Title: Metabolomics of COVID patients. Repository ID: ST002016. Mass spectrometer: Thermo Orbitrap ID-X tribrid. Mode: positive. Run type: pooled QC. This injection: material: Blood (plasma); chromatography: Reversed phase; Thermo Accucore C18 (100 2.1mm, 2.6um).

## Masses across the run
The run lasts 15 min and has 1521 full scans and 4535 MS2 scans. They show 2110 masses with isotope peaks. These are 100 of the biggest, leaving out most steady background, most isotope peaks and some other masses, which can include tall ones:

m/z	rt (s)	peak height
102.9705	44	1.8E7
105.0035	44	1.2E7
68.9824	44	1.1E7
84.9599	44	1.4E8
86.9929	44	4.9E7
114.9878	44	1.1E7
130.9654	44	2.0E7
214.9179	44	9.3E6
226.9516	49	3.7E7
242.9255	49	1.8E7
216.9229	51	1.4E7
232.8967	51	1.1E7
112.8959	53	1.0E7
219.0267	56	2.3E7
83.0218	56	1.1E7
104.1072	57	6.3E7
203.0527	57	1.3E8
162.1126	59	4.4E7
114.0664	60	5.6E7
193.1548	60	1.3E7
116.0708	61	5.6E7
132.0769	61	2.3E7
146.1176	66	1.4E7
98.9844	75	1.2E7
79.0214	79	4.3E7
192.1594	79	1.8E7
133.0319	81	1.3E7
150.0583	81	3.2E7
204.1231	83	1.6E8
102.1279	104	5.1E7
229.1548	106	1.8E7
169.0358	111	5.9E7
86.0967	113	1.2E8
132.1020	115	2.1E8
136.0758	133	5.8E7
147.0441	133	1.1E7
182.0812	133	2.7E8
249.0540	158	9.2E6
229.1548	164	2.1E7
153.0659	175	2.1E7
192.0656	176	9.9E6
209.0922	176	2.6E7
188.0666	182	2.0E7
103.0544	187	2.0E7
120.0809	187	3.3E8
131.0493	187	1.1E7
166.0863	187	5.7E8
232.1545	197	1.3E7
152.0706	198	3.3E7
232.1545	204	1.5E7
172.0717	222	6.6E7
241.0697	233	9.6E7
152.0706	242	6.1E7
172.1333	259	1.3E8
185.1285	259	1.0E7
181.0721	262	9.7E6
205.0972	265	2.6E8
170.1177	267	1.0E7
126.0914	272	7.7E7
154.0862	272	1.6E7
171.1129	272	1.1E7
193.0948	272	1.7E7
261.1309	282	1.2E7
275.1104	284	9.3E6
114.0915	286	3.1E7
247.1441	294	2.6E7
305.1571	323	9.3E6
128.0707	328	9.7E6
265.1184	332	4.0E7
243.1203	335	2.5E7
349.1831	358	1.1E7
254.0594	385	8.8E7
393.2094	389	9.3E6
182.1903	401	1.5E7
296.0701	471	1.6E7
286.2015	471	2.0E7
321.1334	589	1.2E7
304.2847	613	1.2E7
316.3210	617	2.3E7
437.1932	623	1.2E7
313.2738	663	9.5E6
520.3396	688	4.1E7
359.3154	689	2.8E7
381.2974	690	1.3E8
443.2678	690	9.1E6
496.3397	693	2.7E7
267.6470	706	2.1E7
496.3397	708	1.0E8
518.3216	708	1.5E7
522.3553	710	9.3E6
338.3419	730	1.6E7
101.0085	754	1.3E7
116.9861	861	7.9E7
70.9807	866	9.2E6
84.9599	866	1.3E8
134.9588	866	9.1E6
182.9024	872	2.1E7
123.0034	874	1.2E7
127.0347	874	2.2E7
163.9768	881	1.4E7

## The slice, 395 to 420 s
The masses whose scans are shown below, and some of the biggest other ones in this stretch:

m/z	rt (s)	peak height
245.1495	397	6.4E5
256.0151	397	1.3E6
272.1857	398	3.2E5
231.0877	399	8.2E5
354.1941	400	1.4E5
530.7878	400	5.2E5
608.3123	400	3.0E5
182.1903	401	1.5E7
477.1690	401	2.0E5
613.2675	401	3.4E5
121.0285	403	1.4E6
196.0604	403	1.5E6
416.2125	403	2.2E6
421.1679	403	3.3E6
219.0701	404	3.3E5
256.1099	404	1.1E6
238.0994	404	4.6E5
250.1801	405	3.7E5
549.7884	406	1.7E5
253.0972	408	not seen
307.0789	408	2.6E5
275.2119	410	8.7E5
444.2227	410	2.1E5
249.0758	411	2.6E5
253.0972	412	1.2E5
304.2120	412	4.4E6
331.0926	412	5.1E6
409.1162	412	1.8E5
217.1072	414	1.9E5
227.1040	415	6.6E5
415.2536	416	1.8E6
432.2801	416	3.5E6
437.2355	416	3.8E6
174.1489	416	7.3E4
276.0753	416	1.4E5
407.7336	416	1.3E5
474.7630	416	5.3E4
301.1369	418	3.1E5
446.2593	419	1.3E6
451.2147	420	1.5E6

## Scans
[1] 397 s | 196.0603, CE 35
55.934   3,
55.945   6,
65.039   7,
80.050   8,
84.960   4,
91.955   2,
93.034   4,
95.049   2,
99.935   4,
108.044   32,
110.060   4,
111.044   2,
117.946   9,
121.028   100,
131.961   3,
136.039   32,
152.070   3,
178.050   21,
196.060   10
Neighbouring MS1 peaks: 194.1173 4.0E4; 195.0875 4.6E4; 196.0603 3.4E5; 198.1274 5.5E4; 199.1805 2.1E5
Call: Likely N-Acetyl Mesalazine, CC(=O)Nc1ccc(O)c(C(=O)O)c1 (C9H9NO4, [M+H]+). Class: Benzene and substituted derivatives. A better scan would help confirm this.
Fragment ions: 65.039 C5H5+; 80.050 C5H6N+; 93.034 C6H5O+; 108.044 C6H6NO+ (C3H4O3 lost); 110.060 C6H8NO+ (C3H2O3 lost); 121.028 C7H5O2+ (C2H5NO2 lost); 136.039 C7H6NO2+ (C2H4O2 lost); 178.050 C9H8NO3+ (H2O lost); 196.060 precursor
Chance of each structure for C9H9NO4 [M+H]+: N-Acetyl Mesalazine, CC(=O)Nc1ccc(O)c(C(=O)O)c1, p=0.80; not listed, p=0.20

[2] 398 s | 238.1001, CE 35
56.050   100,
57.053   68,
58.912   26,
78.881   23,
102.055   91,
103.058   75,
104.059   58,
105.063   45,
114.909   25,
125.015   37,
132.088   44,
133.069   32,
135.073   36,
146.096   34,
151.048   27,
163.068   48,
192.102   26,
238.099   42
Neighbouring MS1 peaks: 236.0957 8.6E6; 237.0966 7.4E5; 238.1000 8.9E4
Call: Composition C13H17ClNO+; not identified further. A better scan would help confirm this. Much of the strong signal is not assigned to this ion.

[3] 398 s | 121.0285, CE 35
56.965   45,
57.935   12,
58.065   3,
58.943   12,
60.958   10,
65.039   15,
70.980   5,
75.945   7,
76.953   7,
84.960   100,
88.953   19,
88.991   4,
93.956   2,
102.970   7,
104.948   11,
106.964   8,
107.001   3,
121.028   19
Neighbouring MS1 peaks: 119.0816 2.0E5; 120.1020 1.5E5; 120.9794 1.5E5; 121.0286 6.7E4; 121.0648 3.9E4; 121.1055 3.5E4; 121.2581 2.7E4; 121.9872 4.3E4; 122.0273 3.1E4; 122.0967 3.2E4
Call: Elutes with scan 1, whose fragments include this mass, so it may be a piece broken off in the ion source. From this scan alone: Composition C7H5O2+; not identified further. Possibly formed in the source. Much of the strong signal is not assigned to this ion. The spectrum may be mixed.

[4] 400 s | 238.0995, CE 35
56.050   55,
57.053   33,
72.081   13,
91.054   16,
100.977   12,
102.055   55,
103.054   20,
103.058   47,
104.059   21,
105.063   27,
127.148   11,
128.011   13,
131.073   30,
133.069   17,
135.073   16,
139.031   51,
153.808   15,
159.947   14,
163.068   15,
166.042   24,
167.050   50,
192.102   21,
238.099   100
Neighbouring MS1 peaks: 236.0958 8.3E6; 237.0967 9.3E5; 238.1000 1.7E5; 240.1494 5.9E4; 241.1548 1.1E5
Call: Tentatively Radafaxine, CC1NC(C)(C)COC1(O)c1cccc(Cl)c1 (C13H18ClNO2, [M+H-H2O]+).

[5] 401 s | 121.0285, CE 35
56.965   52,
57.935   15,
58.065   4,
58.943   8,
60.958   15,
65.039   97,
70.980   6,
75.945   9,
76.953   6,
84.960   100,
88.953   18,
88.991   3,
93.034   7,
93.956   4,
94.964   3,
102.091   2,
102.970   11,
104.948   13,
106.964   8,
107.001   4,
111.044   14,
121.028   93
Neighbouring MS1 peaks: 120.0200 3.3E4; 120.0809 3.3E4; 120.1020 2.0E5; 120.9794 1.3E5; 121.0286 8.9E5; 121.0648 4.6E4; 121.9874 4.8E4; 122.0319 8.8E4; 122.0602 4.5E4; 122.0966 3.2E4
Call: Comes out with scan 1, which has this ion among its fragments, so it may be a piece formed before the scan. Going by this scan only: Composition C7H5O2+; not identified further. Possibly formed in the source. Much of the strong signal is not assigned to this ion.

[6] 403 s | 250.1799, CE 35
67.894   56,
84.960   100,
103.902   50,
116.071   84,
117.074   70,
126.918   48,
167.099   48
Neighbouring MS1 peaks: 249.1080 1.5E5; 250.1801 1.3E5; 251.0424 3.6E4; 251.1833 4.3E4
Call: Best ion formula, uncertain: C15H24NO2+. A better scan would help confirm this. Much of the strong signal is not assigned to this ion.

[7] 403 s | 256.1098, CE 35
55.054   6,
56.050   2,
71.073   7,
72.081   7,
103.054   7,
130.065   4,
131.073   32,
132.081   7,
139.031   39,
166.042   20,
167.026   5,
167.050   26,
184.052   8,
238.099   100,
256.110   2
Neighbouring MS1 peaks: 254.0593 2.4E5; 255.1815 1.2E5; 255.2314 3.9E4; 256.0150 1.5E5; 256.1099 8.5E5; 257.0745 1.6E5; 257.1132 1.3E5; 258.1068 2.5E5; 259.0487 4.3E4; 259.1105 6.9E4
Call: Appears at about the same time as scan 4, and together they fit one molecule, C13H18ClNO2, as [M+H-H2O]+ there and [M+H]+ here. Level 2: Radafaxine | C13H18ClNO2 | [M+H]+ | CC1NC(C)(C)COC1(O)c1cccc(Cl)c1.
Fragment ions: 55.054 C4H7+; 56.050 C3H6N+; 72.081 C4H10N+; 103.054 C8H7+; 130.065 C9H8N+; 131.073 C9H9N+•; 132.081 C9H10N+; 139.031 C8H8Cl+; 166.042 C9H9ClN+ (C4H10O2 lost); 167.026 C9H8ClO+ (C4H11NO lost); 167.050 C9H10ClN+•; 184.052 C9H11ClNO+ (C4H8O lost); 238.099 C13H17ClNO+ (H2O lost); 256.110 precursor

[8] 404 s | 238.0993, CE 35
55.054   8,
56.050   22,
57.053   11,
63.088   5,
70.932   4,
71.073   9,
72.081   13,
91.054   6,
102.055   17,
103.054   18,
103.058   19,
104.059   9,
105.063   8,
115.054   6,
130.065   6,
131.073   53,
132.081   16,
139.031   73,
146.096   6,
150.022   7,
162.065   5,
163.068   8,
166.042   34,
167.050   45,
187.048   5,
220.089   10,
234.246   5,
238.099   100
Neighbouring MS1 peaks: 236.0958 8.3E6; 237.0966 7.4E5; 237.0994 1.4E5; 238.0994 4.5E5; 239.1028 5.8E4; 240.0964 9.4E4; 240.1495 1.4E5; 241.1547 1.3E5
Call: Elutes with scan 7, and the two masses fit one molecule, C13H18ClNO2, as [M+H]+ there and [M+H-H2O]+ here. That would make the ion C13H17ClNO+.
Fragment ions: 55.054 C4H7+; 56.050 C3H6N+; 72.081 C4H10N+; 91.054 C7H7+; 103.054 C8H7+; 115.054 C9H7+; 130.065 C9H8N+; 131.073 C9H9N+•; 132.081 C9H10N+; 139.031 C8H8Cl+ (C5H9NO lost); 146.096 C10H12N+ (C3H5ClO lost); 150.022 C9H7Cl+•; 166.042 C9H9ClN+ (C4H8O lost); 167.050 C9H10ClN+•; 220.089 C13H15ClN+ (H2O lost); 238.099 precursor

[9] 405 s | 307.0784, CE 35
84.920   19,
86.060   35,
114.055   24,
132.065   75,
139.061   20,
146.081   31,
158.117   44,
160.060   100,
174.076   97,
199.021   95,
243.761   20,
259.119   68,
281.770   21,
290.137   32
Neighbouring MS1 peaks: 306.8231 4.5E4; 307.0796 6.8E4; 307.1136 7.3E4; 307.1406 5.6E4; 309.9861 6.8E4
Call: Low-mass fragments fit 158.117 C8H16NO2+, 146.081 C6H12NO3+, 139.061 C5H7N4O+, 132.065 C5H10NO3+, 114.055 C5H8NO2+, 86.060 C4H8NO+. Candidate ion formulas, none certain: C11H19N2O4S2+, score 0.38. The spectrum may be mixed.

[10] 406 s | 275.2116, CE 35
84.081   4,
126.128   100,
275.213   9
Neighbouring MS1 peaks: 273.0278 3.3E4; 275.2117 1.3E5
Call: Likely Ropivacaine, CCCN1CCCCC1C(=O)Nc1c(C)cccc1C (C17H26N2O, [M+H]+). Class: Carboxylic acids and derivatives.
Fragment ions: 84.081 C5H10N+ tetrahydropyridinium (piperidine type); 126.128 C8H16N+; 275.213 precursor
Chance of each structure for C17H26N2O [M+H]+: Ropivacaine, CCCN1CCCCC1C(=O)Nc1c(C)cccc1C, p=0.86; not listed, p=0.14

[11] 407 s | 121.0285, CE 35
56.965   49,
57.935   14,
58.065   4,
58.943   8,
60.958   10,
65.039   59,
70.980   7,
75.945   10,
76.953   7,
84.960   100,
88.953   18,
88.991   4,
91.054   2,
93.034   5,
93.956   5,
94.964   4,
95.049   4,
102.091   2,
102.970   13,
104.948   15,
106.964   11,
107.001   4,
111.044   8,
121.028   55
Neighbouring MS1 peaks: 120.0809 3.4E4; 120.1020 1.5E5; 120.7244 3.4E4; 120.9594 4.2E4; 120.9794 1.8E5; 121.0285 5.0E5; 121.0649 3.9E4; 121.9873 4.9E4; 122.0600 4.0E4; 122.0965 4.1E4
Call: Comes out with scan 1, whose fragments include this mass, so it may be a piece broken off in the ion source. Going by this scan only: Composition C7H5O2+; not identified further. Possibly formed in the source. Much of the strong signal is not assigned to this ion.

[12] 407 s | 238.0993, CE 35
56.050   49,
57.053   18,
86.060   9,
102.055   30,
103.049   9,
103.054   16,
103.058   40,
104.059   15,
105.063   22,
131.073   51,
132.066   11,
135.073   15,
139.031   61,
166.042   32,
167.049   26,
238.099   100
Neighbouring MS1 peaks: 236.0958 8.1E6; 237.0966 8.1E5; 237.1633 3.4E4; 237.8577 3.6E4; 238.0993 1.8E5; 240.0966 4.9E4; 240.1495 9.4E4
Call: Appears at about the same time as scan 7, and the two masses fit one molecule, C13H18ClNO2, as [M+H]+ there and [M+H-H2O]+ here. Tentatively Radafaxine, CC1NC(C)(C)COC1(O)c1cccc(Cl)c1 (C13H18ClNO2, [M+H-H2O]+).
Fragment ions: 56.050 C3H6N+; 86.060 C4H8NO+; 103.054 C8H7+; 131.073 C9H9N+•; 139.031 C8H8Cl+ (C5H9NO lost); 166.042 C9H9ClN+ (C4H8O lost); 167.049 C9H10ClN+•; 238.099 precursor
Chance of each structure for C13H18ClNO2 [M+H-H2O]+: Radafaxine, CC1NC(C)(C)COC1(O)c1cccc(Cl)c1, p=0.60; hydroxybupropion, CC(NC(C)(C)CO)C(=O)c1cccc(Cl)c1, p=0.31; not listed, p=0.09

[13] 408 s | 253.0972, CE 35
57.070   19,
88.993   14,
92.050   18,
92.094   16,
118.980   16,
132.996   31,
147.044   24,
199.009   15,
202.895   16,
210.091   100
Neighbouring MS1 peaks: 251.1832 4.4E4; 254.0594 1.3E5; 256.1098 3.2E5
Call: Likely formula C15H12N2O2 ([M+H]+, ion C15H13N2O2+).
Fragment ions: 92.050 C6H6N+; 147.044 C9H7O2+; 210.091 C14H12NO+ (HNCO lost)
Chance of each structure for C15H12N2O2 [M+H]+: 2-Hydroxycarbamazepine, NC(=O)N1c2ccccc2C=Cc2cc(O)ccc21, p=0.29; Carbamazepine-10,11-epoxide, NC(=O)N1c2ccccc2C2OC2c2ccccc21, p=0.06; 3-Hydroxycarbamazepine, NC(=O)N1c2ccccc2C=Cc2ccc(O)cc21, p=0.04; not listed, p=0.61

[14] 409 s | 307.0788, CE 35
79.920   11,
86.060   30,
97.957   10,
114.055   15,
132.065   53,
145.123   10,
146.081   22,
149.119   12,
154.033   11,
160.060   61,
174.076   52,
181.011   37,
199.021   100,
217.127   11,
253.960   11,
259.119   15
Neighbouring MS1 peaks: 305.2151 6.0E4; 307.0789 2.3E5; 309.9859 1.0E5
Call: Low-mass fragments fit 174.076 C7H12NO4+, 160.060 C6H10NO4+, 146.081 C6H12NO3+, 132.065 C5H10NO3+, 114.055 C5H8NO2+, 86.060 C4H8NO+.

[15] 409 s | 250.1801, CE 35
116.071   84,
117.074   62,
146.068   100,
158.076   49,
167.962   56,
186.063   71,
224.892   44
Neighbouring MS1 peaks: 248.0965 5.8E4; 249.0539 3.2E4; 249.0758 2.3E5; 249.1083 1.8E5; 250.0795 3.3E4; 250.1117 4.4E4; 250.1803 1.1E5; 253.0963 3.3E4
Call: Best ion formula, uncertain: C15H24NO2+. A better scan would help confirm this. Much of the strong signal is not assigned to this ion.

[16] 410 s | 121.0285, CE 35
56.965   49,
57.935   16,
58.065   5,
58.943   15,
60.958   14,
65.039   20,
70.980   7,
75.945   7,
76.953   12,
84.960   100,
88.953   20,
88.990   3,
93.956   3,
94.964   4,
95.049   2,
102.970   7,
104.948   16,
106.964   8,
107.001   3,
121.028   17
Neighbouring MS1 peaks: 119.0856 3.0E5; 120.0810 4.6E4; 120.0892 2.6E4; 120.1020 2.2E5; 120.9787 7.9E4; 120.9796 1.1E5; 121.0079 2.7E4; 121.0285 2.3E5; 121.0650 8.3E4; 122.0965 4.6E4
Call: This mass peaks at the same time as that of scan 1, which has this ion among its fragments, so it may be a piece formed before the scan. From this scan alone: Composition C7H5O2+; not identified further. Possibly formed in the source. Much of the strong signal is not assigned to this ion. The spectrum may be mixed.

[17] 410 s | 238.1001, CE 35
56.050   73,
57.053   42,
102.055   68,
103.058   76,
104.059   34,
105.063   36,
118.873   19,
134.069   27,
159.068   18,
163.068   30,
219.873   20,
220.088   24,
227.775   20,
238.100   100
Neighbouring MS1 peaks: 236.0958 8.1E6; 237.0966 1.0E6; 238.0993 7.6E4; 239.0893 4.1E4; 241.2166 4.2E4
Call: Comes out with scan 7, and the two masses fit one molecule, C13H18ClNO2, as [M+H]+ there and [M+H-H2O]+ here. That would make the ion C13H17ClNO+.

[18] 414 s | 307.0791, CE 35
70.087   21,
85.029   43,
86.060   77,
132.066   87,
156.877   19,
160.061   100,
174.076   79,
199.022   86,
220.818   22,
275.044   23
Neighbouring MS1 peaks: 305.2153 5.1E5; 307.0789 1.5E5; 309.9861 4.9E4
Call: Low-mass fragments fit 174.076 C7H12NO4+, 160.061 C6H10NO4+, 132.066 C5H10NO3+, 86.060 C4H8NO+, 85.029 C4H5O2+.

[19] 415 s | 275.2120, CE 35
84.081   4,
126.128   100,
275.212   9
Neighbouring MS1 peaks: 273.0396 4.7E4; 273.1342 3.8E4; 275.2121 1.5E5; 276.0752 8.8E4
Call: Tentatively Ropivacaine, CCCN1CCCCC1C(=O)Nc1c(C)cccc1C (C17H26N2O, [M+H]+). Class: Carboxylic acids and derivatives.
Fragment ions: 126.128 C8H16N+; 275.212 precursor
Chance of each structure for C17H26N2O [M+H]+: Ropivacaine, CCCN1CCCCC1C(=O)Nc1c(C)cccc1C, p=0.62; not listed, p=0.38

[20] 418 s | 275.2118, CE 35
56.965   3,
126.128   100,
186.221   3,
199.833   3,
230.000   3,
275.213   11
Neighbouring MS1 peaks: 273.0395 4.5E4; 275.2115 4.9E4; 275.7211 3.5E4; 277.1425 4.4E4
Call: Tentatively Ropivacaine, CCCN1CCCCC1C(=O)Nc1c(C)cccc1C or a related isomer (C17H26N2O, [M+H]+). Class: Carboxylic acids and derivatives.
Fragment ions: 126.128 C8H16N+; 275.213 precursor
Chance of each structure for C17H26N2O [M+H]+: Ropivacaine, CCCN1CCCCC1C(=O)Nc1c(C)cccc1C, p=0.44; not listed, p=0.56

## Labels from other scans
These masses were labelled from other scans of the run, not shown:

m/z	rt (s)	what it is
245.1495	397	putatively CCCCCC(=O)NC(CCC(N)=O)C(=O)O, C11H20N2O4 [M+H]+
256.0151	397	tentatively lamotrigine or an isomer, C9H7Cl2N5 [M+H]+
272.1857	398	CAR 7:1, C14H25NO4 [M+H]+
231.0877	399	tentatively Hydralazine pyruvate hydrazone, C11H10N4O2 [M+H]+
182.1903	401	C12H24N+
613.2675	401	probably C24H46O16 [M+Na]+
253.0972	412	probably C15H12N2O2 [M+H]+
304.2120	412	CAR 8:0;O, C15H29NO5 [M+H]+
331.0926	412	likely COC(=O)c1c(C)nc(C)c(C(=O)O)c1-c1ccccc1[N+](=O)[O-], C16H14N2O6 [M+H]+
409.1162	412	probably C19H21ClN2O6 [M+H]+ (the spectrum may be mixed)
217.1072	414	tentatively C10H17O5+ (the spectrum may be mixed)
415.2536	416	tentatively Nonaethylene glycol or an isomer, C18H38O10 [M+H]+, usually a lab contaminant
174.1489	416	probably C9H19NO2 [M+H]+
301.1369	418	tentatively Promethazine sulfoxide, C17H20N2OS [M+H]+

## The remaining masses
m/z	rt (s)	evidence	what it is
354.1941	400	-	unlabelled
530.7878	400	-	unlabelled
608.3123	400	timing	probably [M+NH4]+ of the molecule that gives 613.2675 (C24H46O16)
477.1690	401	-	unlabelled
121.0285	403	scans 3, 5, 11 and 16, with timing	C7H5O2+, probably an in-source fragment of the molecule that gives 196.0604 (likely N-Acetyl Mesalazine)
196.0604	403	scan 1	likely N-Acetyl Mesalazine, C9H9NO4 [M+H]+
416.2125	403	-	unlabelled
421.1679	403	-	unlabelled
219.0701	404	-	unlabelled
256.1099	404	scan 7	putatively Radafaxine, C13H18ClNO2 [M+H]+
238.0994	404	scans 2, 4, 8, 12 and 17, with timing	probably [M+H-H2O]+ of the molecule that gives 256.1099 (putatively Radafaxine)
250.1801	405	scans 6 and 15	tentatively C15H24NO2+ (the spectrum may be mixed)
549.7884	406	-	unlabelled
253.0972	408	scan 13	probably C15H12N2O2 [M+H]+ (not in the survey scan, so doubtful)
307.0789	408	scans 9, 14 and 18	unlabelled
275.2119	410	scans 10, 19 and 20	likely Ropivacaine, C17H26N2O [M+H]+
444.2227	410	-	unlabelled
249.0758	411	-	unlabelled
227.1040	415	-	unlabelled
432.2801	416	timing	probably [M+NH4]+ of the molecule that gives 415.2536 (tentatively Nonaethylene glycol or an isomer), usually a lab contaminant
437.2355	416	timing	probably [M+Na]+ of the molecule that gives 415.2536 (tentatively Nonaethylene glycol or an isomer), usually a lab contaminant
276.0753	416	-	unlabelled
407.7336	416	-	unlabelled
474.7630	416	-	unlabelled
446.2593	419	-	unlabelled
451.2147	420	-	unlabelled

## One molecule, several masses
- At 401 s, 2 masses probably come from one molecule, C24H46O16: 613.2675 [M+Na]+ and 608.3123 [M+NH4]+.
- At 403 s, 2 masses probably come from one molecule, likely N-Acetyl Mesalazine (C9H9NO4): 196.0604 [M+H]+ and 121.0285 fragment.
- At 404 s, 2 masses probably come from one molecule, putatively Radafaxine (C13H18ClNO2): 256.1099 [M+H]+ and 238.0994 [M+H-H2O]+.
- At 416 s, 3 masses probably come from one molecule, tentatively Nonaethylene glycol or an isomer (C18H38O10), usually a lab contaminant: 415.2536 [M+H]+, 437.2355 [M+Na]+ and 432.2801 [M+NH4]+.